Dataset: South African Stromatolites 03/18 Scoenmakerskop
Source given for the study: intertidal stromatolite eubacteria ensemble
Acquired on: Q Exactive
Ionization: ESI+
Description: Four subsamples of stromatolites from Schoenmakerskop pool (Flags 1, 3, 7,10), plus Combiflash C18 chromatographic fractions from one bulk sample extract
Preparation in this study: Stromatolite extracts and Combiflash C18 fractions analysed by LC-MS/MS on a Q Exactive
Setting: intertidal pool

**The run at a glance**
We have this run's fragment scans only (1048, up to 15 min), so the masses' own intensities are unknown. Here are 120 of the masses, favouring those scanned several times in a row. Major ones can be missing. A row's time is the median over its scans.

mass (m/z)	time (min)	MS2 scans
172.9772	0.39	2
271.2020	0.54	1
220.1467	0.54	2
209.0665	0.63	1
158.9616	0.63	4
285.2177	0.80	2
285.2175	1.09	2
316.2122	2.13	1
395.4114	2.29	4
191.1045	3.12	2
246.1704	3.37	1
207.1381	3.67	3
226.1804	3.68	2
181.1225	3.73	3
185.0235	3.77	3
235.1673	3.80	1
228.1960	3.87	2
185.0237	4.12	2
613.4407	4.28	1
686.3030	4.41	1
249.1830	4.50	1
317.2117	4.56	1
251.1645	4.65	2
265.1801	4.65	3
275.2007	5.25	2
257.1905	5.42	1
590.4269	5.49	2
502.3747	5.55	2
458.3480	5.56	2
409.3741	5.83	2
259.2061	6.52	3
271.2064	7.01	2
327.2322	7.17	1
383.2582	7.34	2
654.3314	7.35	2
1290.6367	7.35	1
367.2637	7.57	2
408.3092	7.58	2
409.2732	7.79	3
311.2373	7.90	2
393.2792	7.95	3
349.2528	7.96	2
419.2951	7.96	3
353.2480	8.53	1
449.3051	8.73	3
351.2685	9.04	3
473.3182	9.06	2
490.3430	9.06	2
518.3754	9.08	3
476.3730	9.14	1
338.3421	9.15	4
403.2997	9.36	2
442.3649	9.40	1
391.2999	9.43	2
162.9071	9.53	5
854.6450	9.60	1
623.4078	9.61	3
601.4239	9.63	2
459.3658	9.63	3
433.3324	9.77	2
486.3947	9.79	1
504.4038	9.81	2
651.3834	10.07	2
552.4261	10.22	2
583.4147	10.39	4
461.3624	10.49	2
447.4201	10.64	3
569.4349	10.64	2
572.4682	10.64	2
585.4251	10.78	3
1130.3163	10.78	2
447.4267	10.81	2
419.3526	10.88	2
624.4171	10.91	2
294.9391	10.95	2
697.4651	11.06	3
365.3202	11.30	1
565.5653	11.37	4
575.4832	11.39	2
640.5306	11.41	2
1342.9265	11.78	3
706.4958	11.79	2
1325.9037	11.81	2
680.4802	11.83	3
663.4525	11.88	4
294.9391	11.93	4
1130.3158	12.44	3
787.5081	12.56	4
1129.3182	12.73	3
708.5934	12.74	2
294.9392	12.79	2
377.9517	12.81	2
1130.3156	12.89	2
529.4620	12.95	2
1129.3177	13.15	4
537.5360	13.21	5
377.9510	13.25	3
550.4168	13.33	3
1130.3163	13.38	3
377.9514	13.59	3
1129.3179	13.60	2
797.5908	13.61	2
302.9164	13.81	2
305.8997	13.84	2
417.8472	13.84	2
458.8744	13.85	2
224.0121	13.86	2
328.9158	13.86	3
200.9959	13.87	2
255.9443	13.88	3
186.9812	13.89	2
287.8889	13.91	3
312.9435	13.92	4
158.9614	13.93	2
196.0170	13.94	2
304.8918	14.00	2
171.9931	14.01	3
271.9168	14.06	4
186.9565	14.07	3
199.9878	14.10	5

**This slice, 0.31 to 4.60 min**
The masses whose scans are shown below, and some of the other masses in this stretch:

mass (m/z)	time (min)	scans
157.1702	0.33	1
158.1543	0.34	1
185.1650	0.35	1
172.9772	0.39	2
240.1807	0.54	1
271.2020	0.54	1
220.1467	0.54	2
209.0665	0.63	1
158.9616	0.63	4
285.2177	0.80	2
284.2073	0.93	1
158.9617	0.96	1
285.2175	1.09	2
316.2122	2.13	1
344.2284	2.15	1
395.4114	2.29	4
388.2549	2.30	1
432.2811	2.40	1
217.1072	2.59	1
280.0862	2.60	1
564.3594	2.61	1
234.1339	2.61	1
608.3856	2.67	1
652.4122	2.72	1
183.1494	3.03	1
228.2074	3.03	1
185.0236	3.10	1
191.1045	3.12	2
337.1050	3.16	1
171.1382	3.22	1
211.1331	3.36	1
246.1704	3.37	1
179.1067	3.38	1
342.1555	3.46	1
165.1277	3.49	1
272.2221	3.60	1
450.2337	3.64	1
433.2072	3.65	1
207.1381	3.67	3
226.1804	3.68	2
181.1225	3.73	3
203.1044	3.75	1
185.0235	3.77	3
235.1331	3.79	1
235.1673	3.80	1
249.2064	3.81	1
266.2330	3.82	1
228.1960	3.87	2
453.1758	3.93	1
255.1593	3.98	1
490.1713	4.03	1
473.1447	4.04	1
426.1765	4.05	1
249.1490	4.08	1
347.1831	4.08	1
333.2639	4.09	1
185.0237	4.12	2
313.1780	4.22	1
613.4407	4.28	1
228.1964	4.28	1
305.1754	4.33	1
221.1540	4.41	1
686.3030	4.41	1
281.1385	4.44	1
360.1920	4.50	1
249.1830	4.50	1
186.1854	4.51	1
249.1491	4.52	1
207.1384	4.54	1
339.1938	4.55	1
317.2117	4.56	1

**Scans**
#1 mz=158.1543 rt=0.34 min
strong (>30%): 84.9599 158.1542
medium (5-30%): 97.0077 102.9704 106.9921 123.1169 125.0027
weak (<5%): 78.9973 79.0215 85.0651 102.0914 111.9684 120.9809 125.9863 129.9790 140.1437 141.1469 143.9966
Tentative composition C9H20NO+.

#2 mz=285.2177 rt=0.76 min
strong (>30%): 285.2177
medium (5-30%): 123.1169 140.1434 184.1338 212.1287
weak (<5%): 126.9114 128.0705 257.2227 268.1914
Tentative composition C15H29N2O3+. (p = 0.81).
Fragment ions: 123.1169 = C9H15+; 128.0705 = C6H10NO2+; 140.1434 = C9H18N+; 184.1338 = C10H18NO2+; 212.1287 = C11H18NO3+ (C4H11N lost); 257.2227 = C14H29N2O2+ (CO lost); 268.1914 = C15H26NO3+ (NH3 lost); 285.2177 = C15H29N2O3+ precursor

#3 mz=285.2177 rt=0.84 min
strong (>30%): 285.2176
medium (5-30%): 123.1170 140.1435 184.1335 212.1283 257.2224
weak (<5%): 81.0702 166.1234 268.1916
Tentative composition C15H29N2O3+. (p = 0.81).
Fragment ions: 81.0702 = C6H9+; 123.1170 = C9H15+; 140.1435 = C9H18N+; 166.1234 = C10H16NO+; 184.1335 = C10H18NO2+; 212.1283 = C11H18NO3+ (C4H11N lost); 257.2224 = C14H29N2O2+ (CO lost); 268.1916 = C15H26NO3+ (NH3 lost); 285.2176 = C15H29N2O3+ precursor

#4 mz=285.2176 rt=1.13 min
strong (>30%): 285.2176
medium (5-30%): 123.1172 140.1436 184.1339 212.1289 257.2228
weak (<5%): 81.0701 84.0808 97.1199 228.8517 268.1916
Tentative composition C15H29N2O3+. (p = 0.81).
Fragment ions: 81.0701 = C6H9+; 84.0808 = C5H10N+; 123.1172 = C9H15+; 140.1436 = C9H18N+; 184.1339 = C10H18NO2+; 212.1289 = C11H18NO3+ (C4H11N lost); 257.2228 = C14H29N2O2+ (CO lost); 268.1916 = C15H26NO3+ (NH3 lost); 285.2176 = C15H29N2O3+ precursor

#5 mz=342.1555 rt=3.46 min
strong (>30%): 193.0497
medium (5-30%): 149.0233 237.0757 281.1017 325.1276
Likely formula C16H20O7 ([M+NH4]+, ion C16H24NO7+). (p = 0.99).
Candidates for C16H20O7 [M+NH4]+, with the chance of each: O=C1OCCOCCOCCOCCOC(=O)c2cccc1c2, p=0.27; O=C1OCCOCCOCCOCCOC(=O)c2ccccc21, p=0.08; O=C1OCCOCCOCCOCCOC(=O)c2ccc1cc2, p=0.04; other, p=0.61
Fragment ions: 149.0233 = C8H5O3+; 193.0497 = C10H9O4+; 237.0757 = C12H13O5+; 281.1017 = C14H17O6+ (C2H7NO lost); 325.1276 = C16H21O7+ (NH3 lost)

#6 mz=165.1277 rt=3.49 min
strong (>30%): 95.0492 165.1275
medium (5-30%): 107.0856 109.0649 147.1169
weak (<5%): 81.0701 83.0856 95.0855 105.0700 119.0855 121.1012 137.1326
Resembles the [M+H]+ spectrum of Cashmeran (CC1C(C)(C)C2=C(C(=O)CCC2)C1(C)C, m/z 207.1743); the precursor differs by -C3H6. So [M+H]+ of C11H16O. The formula is firmer than the structure.
Fragment ions: 81.0701 = C6H9+ (C5H8O lost); 95.0492 = C6H7O+ (C5H10 lost); 95.0855 = C7H11+ (C4H6O lost); 105.0700 = C8H9+ (C3H8O lost); 107.0856 = C8H11+ (C3H6O lost); 109.0649 = C7H9O+ (C4H8 lost); 119.0855 = C9H11+ (C2H6O lost); 121.1012 = C9H13+ (C2H4O lost); 147.1169 = C11H15+ (H2O lost); 165.1275 = C11H17O+ precursor

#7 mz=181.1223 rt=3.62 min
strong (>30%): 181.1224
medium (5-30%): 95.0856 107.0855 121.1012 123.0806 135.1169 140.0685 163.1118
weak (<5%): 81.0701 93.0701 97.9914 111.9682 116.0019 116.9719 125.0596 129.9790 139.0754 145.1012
[M+H]+ of C11H16O2; best candidate, uncertain: Dihydroactinidiolide, CC1(C)CCCC2(C)OC(=O)C=C12. (p = 0.66). Likely class: Benzofurans.
Candidates for C11H16O2 [M+H]+, with the chance of each: Dihydroactinidiolide, CC1(C)CCCC2(C)OC(=O)C=C12, p=0.66; other, p=0.34
Fragment ions: 81.0701 = C6H9+; 93.0701 = C7H9+ (C4H8O2 lost); 95.0856 = C7H11+ (C4H6O2 lost); 107.0855 = C8H11+ (C3H6O2 lost); 121.1012 = C9H13+ (C2H4O2 lost); 123.0806 = C8H11O+ (C3H6O lost); 125.0596 = C7H9O2+ (C4H8 lost); 135.1169 = C10H15+ (CH2O2 lost); 139.0754 = C8H11O2+ (C3H6 lost); 145.1012 = C11H13+ (2 H2O lost); 163.1118 = C11H15O+ (H2O lost); 181.1224 = C11H17O2+ precursor

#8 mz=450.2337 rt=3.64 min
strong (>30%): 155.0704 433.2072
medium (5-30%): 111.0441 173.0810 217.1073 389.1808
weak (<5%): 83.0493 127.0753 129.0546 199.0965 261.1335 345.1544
Likely 1,4,7,14,17,20-hexaoxacyclohexacosane-8,13,21,26-tetrone, O=C1CCCCC(=O)OCCOCCOC(=O)CCCCC(=O)OCCOCCO1 (C20H32O10, [M+NH4]+). (p = 0.73).
Candidates for C20H32O10 [M+NH4]+, with the chance of each: 1,4,7,14,17,20-hexaoxacyclohexacosane-8,13,21,26-tetrone, O=C1CCCCC(=O)OCCOCCOC(=O)CCCCC(=O)OCCOCCO1, p=0.73; other, p=0.27
Fragment ions: 83.0493 = C5H7O+; 111.0441 = C6H7O2+; 155.0704 = C8H11O3+; 173.0810 = C8H13O4+; 217.1073 = C10H17O5+; 389.1808 = C18H29O9+ (C2H7NO lost); 433.2072 = C20H33O10+ (NH3 lost)

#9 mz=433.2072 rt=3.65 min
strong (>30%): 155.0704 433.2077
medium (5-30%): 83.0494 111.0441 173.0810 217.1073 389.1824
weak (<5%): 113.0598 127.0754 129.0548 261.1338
Comes out with scan 8, and together they fit one molecule, C20H32O10, as [M+NH4]+ there and [M+H]+ here. So this ion is probably C20H33O10+.
Fragment ions: 83.0494 = C5H7O+; 111.0441 = C6H7O2+; 127.0754 = C7H11O2+; 129.0548 = C6H9O3+; 155.0704 = C8H11O3+; 173.0810 = C8H13O4+; 217.1073 = C10H17O5+; 389.1824 = C18H29O9+ (C2H4O lost); 433.2077 = C20H33O10+ precursor

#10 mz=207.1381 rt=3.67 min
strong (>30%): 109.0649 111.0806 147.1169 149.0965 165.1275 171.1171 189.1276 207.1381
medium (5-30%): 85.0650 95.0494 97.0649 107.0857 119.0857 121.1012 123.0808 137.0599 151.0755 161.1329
The ion is C13H19O2+. (p = 1.00).
Candidates for C13H18O2 [M+H]+, with the chance of each: 4-Oxo-b-ionone, CC(=O)C=CC1=C(C)C(=O)CCC1(C)C, p=0.06; CC1=CCC2(O1)C(C)=CC(=O)CC2(C)C, p=0.04; 3,5,5-trimethyl-4-[(E)-3-oxobut-1-enyl]cyclohex-3-en-1-one, CC(=O)C=CC1=C(C)CC(=O)CC1(C)C, p=0.04; other, p=0.86
Fragment ions: 85.0650 = C5H9O+; 95.0494 = C6H7O+; 97.0649 = C6H9O+; 107.0857 = C8H11+; 109.0649 = C7H9O+ (C6H10O lost); 111.0806 = C7H11O+ (C6H8O lost); 119.0857 = C9H11+ (C4H8O2 lost); 121.1012 = C9H13+ (C4H6O2 lost); 123.0808 = C8H11O+ (C5H8O lost); 137.0599 = C8H9O2+ (C5H10 lost); 147.1169 = C11H15+ (C2H4O2 lost); 149.0965 = C10H13O+ (C3H6O lost); 151.0755 = C9H11O2+ (C4H8 lost); 161.1329 = C12H17+ (CH2O2 lost); 165.1275 = C11H17O+ (C2H2O lost); 171.1171 = C13H15+ (2 H2O lost); 189.1276 = C13H17O+ (H2O lost); 207.1381 = C13H19O2+ precursor

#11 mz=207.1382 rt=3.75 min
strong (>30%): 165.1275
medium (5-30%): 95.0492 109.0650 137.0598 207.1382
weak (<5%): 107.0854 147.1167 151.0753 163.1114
The ion is C13H19O2+. (p = 1.00).
Fragment ions: 95.0492 = C6H7O+; 109.0650 = C7H9O+ (C6H10O lost); 137.0598 = C8H9O2+ (C5H10 lost); 165.1275 = C11H17O+ (C2H2O lost); 207.1382 = C13H19O2+ precursor

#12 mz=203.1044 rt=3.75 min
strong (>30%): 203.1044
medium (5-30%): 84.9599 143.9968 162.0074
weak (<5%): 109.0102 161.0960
Elutes with scan 7, and together they fit one molecule, C11H16O2, as [M+H]+ there and [M+Na]+ here. So this ion is probably C11H16NaO2+.

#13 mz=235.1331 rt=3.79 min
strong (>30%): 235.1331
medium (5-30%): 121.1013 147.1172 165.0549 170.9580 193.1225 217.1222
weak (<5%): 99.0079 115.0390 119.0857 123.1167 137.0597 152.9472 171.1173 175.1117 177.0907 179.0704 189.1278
The ion is C14H19O3+. (p = 1.00).
Fragment ions: 99.0079 = C4H3O3+; 115.0390 = C5H7O3+; 119.0857 = C9H11+; 121.1013 = C9H13+; 123.1167 = C9H15+; 137.0597 = C8H9O2+ (C6H10O lost); 147.1172 = C11H15+ (C3H4O3 lost); 165.0549 = C9H9O3+ (C5H10 lost); 171.1173 = C13H15+ (CH2O2 + H2O lost); 175.1117 = C12H15O+ (C2H4O2 lost); 177.0907 = C11H13O2+ (C3H6O lost); 179.0704 = C10H11O3+ (C4H8 lost); 189.1278 = C13H17O+ (CH2O2 lost); 193.1225 = C12H17O2+ (C2H2O lost); 217.1222 = C14H17O2+ (H2O lost); 235.1331 = C14H19O3+ precursor

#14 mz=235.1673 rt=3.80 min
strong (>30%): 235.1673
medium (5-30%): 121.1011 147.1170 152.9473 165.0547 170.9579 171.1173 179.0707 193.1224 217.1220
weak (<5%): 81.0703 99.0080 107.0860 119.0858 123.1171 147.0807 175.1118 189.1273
The ion is C13H24NaO2+. Another ion of the same compound would help confirm this.

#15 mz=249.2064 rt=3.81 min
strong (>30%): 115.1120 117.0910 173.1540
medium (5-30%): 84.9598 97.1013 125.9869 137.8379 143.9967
Likely formula C13H28O4 ([M+H]+, ion C13H29O4+). (p = 0.99). Likely class: Organooxygen compounds.
Fragment ions: 97.1013 = C7H13+; 115.1120 = C7H15O+; 117.0910 = C6H13O2+; 173.1540 = C10H21O2+ (C3H8O2 lost)

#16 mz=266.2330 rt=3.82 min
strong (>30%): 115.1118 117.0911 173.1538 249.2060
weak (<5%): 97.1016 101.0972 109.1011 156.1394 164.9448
Appears at about the same time as scan 15, and together they fit one molecule, C13H28O4, as [M+H]+ there and [M+NH4]+ here. [M+NH4]+ of C13H28O4; best candidate, uncertain: Tri(propylene glycol) butyl ether, CCCCOCC(C)OCC(C)OCC(C)O. (p = 0.58). Likely class: Organooxygen compounds.
Candidates for C13H28O4 [M+NH4]+, with the chance of each: Tri(propylene glycol) butyl ether, CCCCOCC(C)OCC(C)OCC(C)O, p=0.58; 3-[3-(3-butoxypropoxy)propoxy]propan-1-ol, CCCCOCCCOCCCOCCCO, p=0.08; other, p=0.34
Fragment ions: 97.1016 = C7H13+; 115.1118 = C7H15O+; 117.0911 = C6H13O2+; 173.1538 = C10H21O2+; 249.2060 = C13H29O4+ (NH3 lost)

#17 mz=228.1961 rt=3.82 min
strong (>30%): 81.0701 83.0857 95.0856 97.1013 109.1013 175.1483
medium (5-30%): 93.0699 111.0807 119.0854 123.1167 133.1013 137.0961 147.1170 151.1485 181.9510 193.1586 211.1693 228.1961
The ion is C13H26NO2+. (p = 1.00).
Fragment ions: 81.0701 = C6H9+; 83.0857 = C6H11+; 93.0699 = C7H9+; 95.0856 = C7H11+; 97.1013 = C7H13+; 109.1013 = C8H13+; 111.0807 = C7H11O+; 119.0854 = C9H11+; 123.1167 = C9H15+; 133.1013 = C10H13+; 147.1170 = C11H15+; 151.1485 = C11H19+ (C2H7NO2 lost); 175.1483 = C13H19+ (2 H2O + NH3 lost); 193.1586 = C13H21O+ (H2O + NH3 lost); 211.1693 = C13H23O2+ (NH3 lost); 228.1961 = C13H26NO2+ precursor

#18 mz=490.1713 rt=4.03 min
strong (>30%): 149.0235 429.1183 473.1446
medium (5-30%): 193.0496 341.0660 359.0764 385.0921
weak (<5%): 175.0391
Likely formula C24H24O10 ([M+NH4]+, ion C24H28NO10+). (p = 0.98). Likely class: Carboxylic acids and derivatives.
Candidates for C24H24O10 [M+NH4]+, with the chance of each: O=C1OCCOCCOC(=O)c2ccc(cc2)C(=O)OCCOCCOC(=O)c2ccc1cc2, p=0.22; O=C1OCCOCCOC(=O)c2cccc(c2)C(=O)OCCOCCOC(=O)c2cccc1c2, p=0.13; O=C1OCCOCCOC(=O)c2ccccc2C(=O)OCCOCCOC(=O)c2ccccc21, p=0.05; other, p=0.60
Fragment ions: 149.0235 = C8H5O3+; 175.0391 = C10H7O3+; 193.0496 = C10H9O4+; 341.0660 = C18H13O7+; 359.0764 = C18H15O8+; 385.0921 = C20H17O8+; 429.1183 = C22H21O9+ (C2H7NO lost); 473.1446 = C24H25O10+ (NH3 lost)

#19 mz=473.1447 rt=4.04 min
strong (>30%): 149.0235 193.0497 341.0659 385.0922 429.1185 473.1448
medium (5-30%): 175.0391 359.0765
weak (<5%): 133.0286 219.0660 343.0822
Elutes with scan 18, and the two masses fit one molecule, C24H24O10, as [M+NH4]+ there and [M+H]+ here. So this ion is probably C24H25O10+.
Candidates for C24H24O10 [M+H]+, with the chance of each: O=C1OCCOCCOC(=O)c2ccc(cc2)C(=O)OCCOCCOC(=O)c2ccc1cc2, p=0.49; O=C1OCCOCCOC(=O)c2cccc(c2)C(=O)OCCOCCOC(=O)c2cccc1c2, p=0.10; O=C1OCCOCCOC(=O)c2ccccc2C(=O)OCCOCCOC(=O)c2ccccc21, p=0.05; other, p=0.36
Fragment ions: 149.0235 = C8H5O3+; 175.0391 = C10H7O3+; 193.0497 = C10H9O4+; 341.0659 = C18H13O7+; 359.0765 = C18H15O8+; 385.0922 = C20H17O8+ (C4H8O2 lost); 429.1185 = C22H21O9+ (C2H4O lost); 473.1448 = C24H25O10+ precursor

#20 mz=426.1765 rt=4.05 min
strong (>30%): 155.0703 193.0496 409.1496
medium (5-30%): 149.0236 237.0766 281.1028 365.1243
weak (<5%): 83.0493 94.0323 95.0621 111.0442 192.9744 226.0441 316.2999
Likely formula C20H24O9 ([M+NH4]+, ion C20H28NO9+). (p = 0.94). Likely class: Carboxylic acids and derivatives.
Candidates for C20H24O9 [M+NH4]+, with the chance of each: O=C1CCCCC(=O)OCCOC(=O)c2cccc(c2)C(=O)OCCOCCO1, p=0.10; O=C1CCCCC(=O)OCCOC(=O)c2ccccc2C(=O)OCCOCCO1, p=0.05; other, p=0.85
Fragment ions: 149.0236 = C8H5O3+; 155.0703 = C8H11O3+; 193.0496 = C10H9O4+; 237.0766 = C12H13O5+; 281.1028 = C14H17O6+; 365.1243 = C18H21O8+ (C2H7NO lost); 409.1496 = C20H25O9+ (NH3 lost)

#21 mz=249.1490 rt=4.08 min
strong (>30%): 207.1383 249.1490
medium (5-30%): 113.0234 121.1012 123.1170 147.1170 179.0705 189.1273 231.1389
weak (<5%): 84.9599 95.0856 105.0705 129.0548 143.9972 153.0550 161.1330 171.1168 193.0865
The ion is C15H21O3+. (p = 1.00).
Fragment ions: 95.0856 = C7H11+; 105.0705 = C8H9+; 113.0234 = C5H5O3+; 121.1012 = C9H13+; 123.1170 = C9H15+; 129.0548 = C6H9O3+; 147.1170 = C11H15+; 153.0550 = C8H9O3+ (C7H12 lost); 161.1330 = C12H17+ (C3H4O3 lost); 171.1168 = C13H15+ (C2H6O3 lost); 179.0705 = C10H11O3+ (C5H10 lost); 189.1273 = C13H17O+ (C2H4O2 lost); 193.0865 = C11H13O3+ (C4H8 lost); 207.1383 = C13H19O2+ (C2H2O lost); 231.1389 = C15H19O2+ (H2O lost); 249.1490 = C15H21O3+ precursor

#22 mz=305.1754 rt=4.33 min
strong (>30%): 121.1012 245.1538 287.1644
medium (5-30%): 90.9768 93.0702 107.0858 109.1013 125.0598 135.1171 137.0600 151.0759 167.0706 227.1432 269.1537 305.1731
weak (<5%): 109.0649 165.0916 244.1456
The ion is C18H25O4+. (p = 1.00).
Fragment ions: 93.0702 = C7H9+; 107.0858 = C8H11+; 109.0649 = C7H9O+; 109.1013 = C8H13+; 121.1012 = C9H13+; 125.0598 = C7H9O2+; 135.1171 = C10H15+; 137.0600 = C8H9O2+; 151.0759 = C9H11O2+; 165.0916 = C10H13O2+; 167.0706 = C9H11O3+; 227.1432 = C16H19O+ (C2H6O3 lost); 245.1538 = C16H21O2+ (C2H4O2 lost); 269.1537 = C18H21O2+ (2 H2O lost); 287.1644 = C18H23O3+ (H2O lost); 305.1731 = C18H25O4+ precursor

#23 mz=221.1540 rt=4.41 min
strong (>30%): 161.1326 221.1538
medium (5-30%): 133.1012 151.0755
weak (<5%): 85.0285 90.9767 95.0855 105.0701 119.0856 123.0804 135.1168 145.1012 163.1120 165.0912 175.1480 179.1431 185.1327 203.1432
The ion is C14H21O2+. (p = 0.99).
Fragment ions: 85.0285 = C4H5O2+; 95.0855 = C7H11+; 105.0701 = C8H9+; 119.0856 = C9H11+; 123.0804 = C8H11O+ (C6H10O lost); 133.1012 = C10H13+ (C4H8O2 lost); 135.1168 = C10H15+ (C4H6O2 lost); 145.1012 = C11H13+ (C3H8O2 lost); 151.0755 = C9H11O2+ (C5H10 lost); 161.1326 = C12H17+ (C2H4O2 lost); 163.1120 = C11H15O+ (C3H6O lost); 165.0912 = C10H13O2+ (C4H8 lost); 175.1480 = C13H19+ (CH2O2 lost); 179.1431 = C12H19O+ (C2H2O lost); 185.1327 = C14H17+ (2 H2O lost); 203.1432 = C14H19O+ (H2O lost); 221.1538 = C14H21O2+ precursor

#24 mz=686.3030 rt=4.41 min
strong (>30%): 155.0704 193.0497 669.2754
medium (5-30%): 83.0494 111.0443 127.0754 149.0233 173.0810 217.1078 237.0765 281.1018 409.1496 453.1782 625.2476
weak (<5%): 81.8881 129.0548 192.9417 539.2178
Likely formula C32H44O15 ([M+NH4]+, ion C32H48NO15+). (p = 0.88). Likely class: Carboxylic acids and derivatives.
Candidates for C32H44O15 [M+NH4]+, with the chance of each: O=C1CCCCC(=O)OCCOCCOC(=O)c2ccc(cc2)C(=O)OCCOCCOC(=O)CCCCC(=O)OCCOCCO1 (in silico), p=0.06; O=C1CCCCC(=O)OCCOCCOC(=O)c2ccccc2C(=O)OCCOCCOC(=O)CCCCC(=O)OCCOCCO1 (in silico), p=0.05; O=C1CCCCC(=O)OCCOCCOC(=O)c2cccc(c2)C(=O)OCCOCCOC(=O)CCCCC(=O)OCCOCCO1 (in silico), p=0.04; other, p=0.85
Fragment ions: 83.0494 = C5H7O+; 111.0443 = C6H7O2+; 127.0754 = C7H11O2+; 149.0233 = C8H5O3+; 155.0704 = C8H11O3+; 173.0810 = C8H13O4+; 193.0497 = C10H9O4+; 217.1078 = C10H17O5+; 237.0765 = C12H13O5+; 281.1018 = C14H17O6+; 409.1496 = C20H25O9+; 453.1782 = C22H29O10+; 625.2476 = C30H41O14+ (C2H7NO lost); 669.2754 = C32H45O15+ (NH3 lost)

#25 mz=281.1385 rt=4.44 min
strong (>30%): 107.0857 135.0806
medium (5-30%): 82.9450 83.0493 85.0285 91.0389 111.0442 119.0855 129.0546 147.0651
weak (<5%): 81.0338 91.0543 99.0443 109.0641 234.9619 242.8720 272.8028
The ion is C15H21O5+. (p = 0.99).
Candidates for C15H22O6 [M+H-H2O]+, with the chance of each: Cc1ccc(C2OC(CO)C(O)C(C(O)CO)O2)cc1C, p=0.09; Cc1ccc(C2OCC(O)C(C(O)C(O)CO)O2)c(C)c1, p=0.05; other, p=0.86
Fragment ions: 83.0493 = C5H7O+; 85.0285 = C4H5O2+; 91.0389 = C3H7O3+; 91.0543 = C7H7+; 99.0443 = C5H7O2+; 107.0857 = C8H11+; 111.0442 = C6H7O2+; 119.0855 = C9H11+; 129.0546 = C6H9O3+; 135.0806 = C9H11O+; 147.0651 = C6H11O4+

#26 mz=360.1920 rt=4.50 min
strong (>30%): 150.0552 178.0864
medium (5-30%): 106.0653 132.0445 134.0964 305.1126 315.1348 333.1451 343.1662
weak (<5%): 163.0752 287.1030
Likely CCOC(=O)Nc1ccc(Cc2ccc(NC(=O)OCC)cc2)cc1 (C19H22N2O4, [M+NH4]+). (p = 0.72). Likely class: Benzene and substituted derivatives.
Candidates for C19H22N2O4 [M+NH4]+, with the chance of each: CCOC(=O)Nc1ccc(Cc2ccc(NC(=O)OCC)cc2)cc1, p=0.72; other, p=0.28
Fragment ions: 106.0653 = C7H8N+; 132.0445 = C8H6NO+; 134.0964 = C9H12N+; 150.0552 = C8H8NO2+; 178.0864 = C10H12NO2+ (*Cc1ccc(NC(=O)OCC)cc1); 315.1348 = C17H19N2O4+ (C2H7N lost); 343.1662 = C19H23N2O4+ (NH3 lost)

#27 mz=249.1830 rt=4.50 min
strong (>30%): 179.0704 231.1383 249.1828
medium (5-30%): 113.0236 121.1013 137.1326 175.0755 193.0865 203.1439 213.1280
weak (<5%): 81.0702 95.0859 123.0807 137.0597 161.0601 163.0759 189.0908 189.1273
The ion is C14H26NaO2+. Another ion of the same compound would help confirm this.

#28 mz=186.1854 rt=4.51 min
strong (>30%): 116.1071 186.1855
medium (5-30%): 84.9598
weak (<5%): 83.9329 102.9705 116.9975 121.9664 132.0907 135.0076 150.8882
Likely formula C11H23NO ([M+H]+, ion C11H24NO+). (p = 0.98).
Candidates for C11H23NO [M+H]+, with the chance of each: CCC(C)CNC(=O)C(C)C(C)C (in silico), p=0.20; 3-methyl-N-(2-methylbutyl)pentanamide, CCC(C)CNC(=O)CC(C)CC, p=0.05; N-[(2S)-2-methylbutyl]hexanamide, CCCCCC(=O)NCC(C)CC, p=0.05; N-pentylhexanamide, CCCCCNC(=O)CCCCC, p=0.03; other, p=0.67
Fragment ions: 116.1071 = C6H14NO+ (C5H10 lost); 186.1855 = C11H24NO+ precursor

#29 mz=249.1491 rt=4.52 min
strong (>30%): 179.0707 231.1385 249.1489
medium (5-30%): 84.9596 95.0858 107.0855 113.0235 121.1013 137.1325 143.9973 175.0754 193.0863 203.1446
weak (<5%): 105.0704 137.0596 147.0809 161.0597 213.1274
Likely formula C15H20O3 ([M+H]+, ion C15H21O3+). (p = 0.75).
Fragment ions: 95.0858 = C7H11+; 105.0704 = C8H9+; 107.0855 = C8H11+; 113.0235 = C5H5O3+; 121.1013 = C9H13+; 137.0596 = C8H9O2+; 137.1325 = C10H17+; 147.0809 = C10H11O+; 161.0597 = C10H9O2+ (C5H12O lost); 175.0754 = C11H11O2+ (C4H10O lost); 179.0707 = C10H11O3+ (C5H10 lost); 193.0863 = C11H13O3+ (C4H8 lost); 213.1274 = C15H17O+ (2 H2O lost); 231.1385 = C15H19O2+ (H2O lost); 249.1489 = C15H21O3+ precursor

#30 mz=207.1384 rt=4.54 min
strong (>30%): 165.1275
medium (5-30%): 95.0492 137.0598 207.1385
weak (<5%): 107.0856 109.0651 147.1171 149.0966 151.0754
The ion is C13H19O2+. (p = 1.00).
Fragment ions: 95.0492 = C6H7O+; 109.0651 = C7H9O+ (C6H10O lost); 137.0598 = C8H9O2+ (C5H10 lost); 165.1275 = C11H17O+ (C2H2O lost); 207.1385 = C13H19O2+ precursor

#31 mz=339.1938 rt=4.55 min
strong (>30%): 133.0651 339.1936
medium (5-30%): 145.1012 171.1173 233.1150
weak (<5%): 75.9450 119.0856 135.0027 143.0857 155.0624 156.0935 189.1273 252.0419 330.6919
Likely formula C20H28O3 ([M+Na]+, ion C20H28NaO3+). (p = 0.70). Likely class: Prenol lipids. Another ion of the same compound would help confirm this.
Fragment ions: 119.0856 = C9H11+; 133.0651 = C9H9O+; 143.0857 = C11H11+; 145.1012 = C11H13+; 171.1173 = C13H15+; 189.1273 = C13H17O+; 233.1150 = C12H18NaO3+; 339.1936 = C20H28NaO3+ precursor

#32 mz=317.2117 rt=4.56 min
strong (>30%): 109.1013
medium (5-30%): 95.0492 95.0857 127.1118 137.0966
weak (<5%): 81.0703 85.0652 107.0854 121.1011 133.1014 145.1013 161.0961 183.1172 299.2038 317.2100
Appears at about the same time as scan 31, and together they fit one molecule, C20H28O3, as [M+Na]+ there and [M+H]+ here. That would make the ion C20H29O3+.
Fragment ions: 81.0703 = C6H9+; 95.0492 = C6H7O+; 95.0857 = C7H11+; 109.1013 = C8H13+; 127.1118 = C8H15O+; 137.0966 = C9H13O+; 145.1013 = C11H13+; 317.2100 = C20H29O3+ precursor

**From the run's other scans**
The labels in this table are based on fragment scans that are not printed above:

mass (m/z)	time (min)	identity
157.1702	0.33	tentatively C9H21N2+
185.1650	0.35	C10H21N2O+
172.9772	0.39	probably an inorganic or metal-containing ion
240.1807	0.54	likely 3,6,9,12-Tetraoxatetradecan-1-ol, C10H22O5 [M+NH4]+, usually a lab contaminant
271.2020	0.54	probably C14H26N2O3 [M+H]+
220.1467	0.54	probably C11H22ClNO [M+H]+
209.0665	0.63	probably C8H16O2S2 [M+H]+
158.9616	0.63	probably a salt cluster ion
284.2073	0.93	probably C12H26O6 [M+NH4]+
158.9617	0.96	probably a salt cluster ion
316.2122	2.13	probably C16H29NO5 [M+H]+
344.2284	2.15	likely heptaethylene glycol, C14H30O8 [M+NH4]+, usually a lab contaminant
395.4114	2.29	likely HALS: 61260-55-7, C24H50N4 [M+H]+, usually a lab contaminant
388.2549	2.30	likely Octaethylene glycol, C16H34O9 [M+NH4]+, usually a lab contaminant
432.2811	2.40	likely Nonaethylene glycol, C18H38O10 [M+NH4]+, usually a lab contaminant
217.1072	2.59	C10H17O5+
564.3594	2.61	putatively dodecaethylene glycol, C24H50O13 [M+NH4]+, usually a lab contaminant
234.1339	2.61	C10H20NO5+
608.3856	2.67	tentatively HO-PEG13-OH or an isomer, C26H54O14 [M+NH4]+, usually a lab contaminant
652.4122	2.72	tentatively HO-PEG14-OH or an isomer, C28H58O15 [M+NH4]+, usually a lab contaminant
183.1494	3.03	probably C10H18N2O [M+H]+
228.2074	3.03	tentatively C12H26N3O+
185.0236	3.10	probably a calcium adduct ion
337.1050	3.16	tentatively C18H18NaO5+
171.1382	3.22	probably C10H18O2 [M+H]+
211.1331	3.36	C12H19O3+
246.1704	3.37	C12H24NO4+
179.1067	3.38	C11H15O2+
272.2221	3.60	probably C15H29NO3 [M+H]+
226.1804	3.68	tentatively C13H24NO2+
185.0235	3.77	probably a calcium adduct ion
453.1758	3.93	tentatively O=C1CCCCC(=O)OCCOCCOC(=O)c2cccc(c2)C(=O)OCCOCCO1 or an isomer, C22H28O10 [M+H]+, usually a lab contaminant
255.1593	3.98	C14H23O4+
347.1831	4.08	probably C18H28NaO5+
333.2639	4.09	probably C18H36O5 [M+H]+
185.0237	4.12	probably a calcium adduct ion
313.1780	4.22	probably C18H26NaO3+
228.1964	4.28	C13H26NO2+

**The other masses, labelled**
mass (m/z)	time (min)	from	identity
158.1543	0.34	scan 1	tentatively C9H20NO+
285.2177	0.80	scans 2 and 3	tentatively C15H29N2O3+
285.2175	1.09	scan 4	tentatively C15H29N2O3+
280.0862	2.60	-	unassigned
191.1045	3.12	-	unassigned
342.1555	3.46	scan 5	probably C16H20O7 [M+NH4]+
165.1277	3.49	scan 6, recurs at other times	probably C11H16O [M+H]+ (perhaps background, or a peak's tail)
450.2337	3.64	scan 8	likely 1,4,7,14,17,20-hexaoxacyclohexacosane-8,13,21,26-tetrone, C20H32O10 [M+NH4]+, usually a lab contaminant
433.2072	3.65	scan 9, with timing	probably [M+H]+ of the molecule that gives 450.2337 (C20H32O10), usually a lab contaminant
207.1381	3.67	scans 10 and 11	C13H19O2+
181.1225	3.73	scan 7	tentatively Dihydroactinidiolide, C11H16O2 [M+H]+
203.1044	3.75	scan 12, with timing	probably [M+Na]+ of the molecule that gives 181.1225 (tentatively Dihydroactinidiolide)
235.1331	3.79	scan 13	C14H19O3+
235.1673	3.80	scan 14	probably C13H24NaO2+
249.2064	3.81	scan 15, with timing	probably [M+H]+ of the molecule that gives 266.2330 (tentatively Tri(propylene glycol) butyl ether), usually a lab contaminant
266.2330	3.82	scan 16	tentatively Tri(propylene glycol) butyl ether, C13H28O4 [M+NH4]+, usually a lab contaminant
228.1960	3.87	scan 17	C13H26NO2+
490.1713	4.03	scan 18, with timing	probably [M+NH4]+ of the molecule that gives 473.1447 (C24H24O10)
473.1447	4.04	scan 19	probably C24H24O10 [M+H]+
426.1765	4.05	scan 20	probably C20H24O9 [M+NH4]+
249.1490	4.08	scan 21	C15H21O3+
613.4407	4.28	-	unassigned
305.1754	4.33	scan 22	C18H25O4+
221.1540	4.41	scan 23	C14H21O2+
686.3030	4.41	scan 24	probably C32H44O15 [M+NH4]+
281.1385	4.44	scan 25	C15H21O5+
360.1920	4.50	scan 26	likely CCOC(=O)Nc1ccc(Cc2ccc(NC(=O)OCC)cc2)cc1, C19H22N2O4 [M+NH4]+, usually a lab contaminant
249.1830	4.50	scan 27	probably C14H26NaO2+
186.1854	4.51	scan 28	probably C11H23NO [M+H]+
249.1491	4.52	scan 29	probably C15H20O3 [M+H]+
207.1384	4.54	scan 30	C13H19O2+
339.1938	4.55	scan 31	probably C20H28O3 [M+Na]+
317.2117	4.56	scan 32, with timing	probably [M+H]+ of the molecule that gives 339.1938 (C20H28O3)

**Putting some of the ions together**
- At 3.64 min, 2 masses probably come from one molecule, likely 1,4,7,14,17,20-hexaoxacyclohexacosane-8,13,21,26-tetrone (C20H32O10), usually a lab contaminant: 450.2337 [M+NH4]+ and 433.2072 [M+H]+.
- At 3.73 min, 2 masses probably come from one molecule, tentatively Dihydroactinidiolide (C11H16O2): 181.1225 [M+H]+ and 203.1044 [M+Na]+.
- At 3.82 min, 2 masses probably come from one molecule, tentatively Tri(propylene glycol) butyl ether (C13H28O4), usually a lab contaminant: 266.2330 [M+NH4]+ and 249.2064 [M+H]+.
- At 4.04 min, 2 masses probably come from one molecule, C24H24O10: 473.1447 [M+H]+ and 490.1713 [M+NH4]+.
- At 4.55 min, 2 masses probably come from one molecule, C20H28O3: 339.1938 [M+Na]+ and 317.2117 [M+H]+.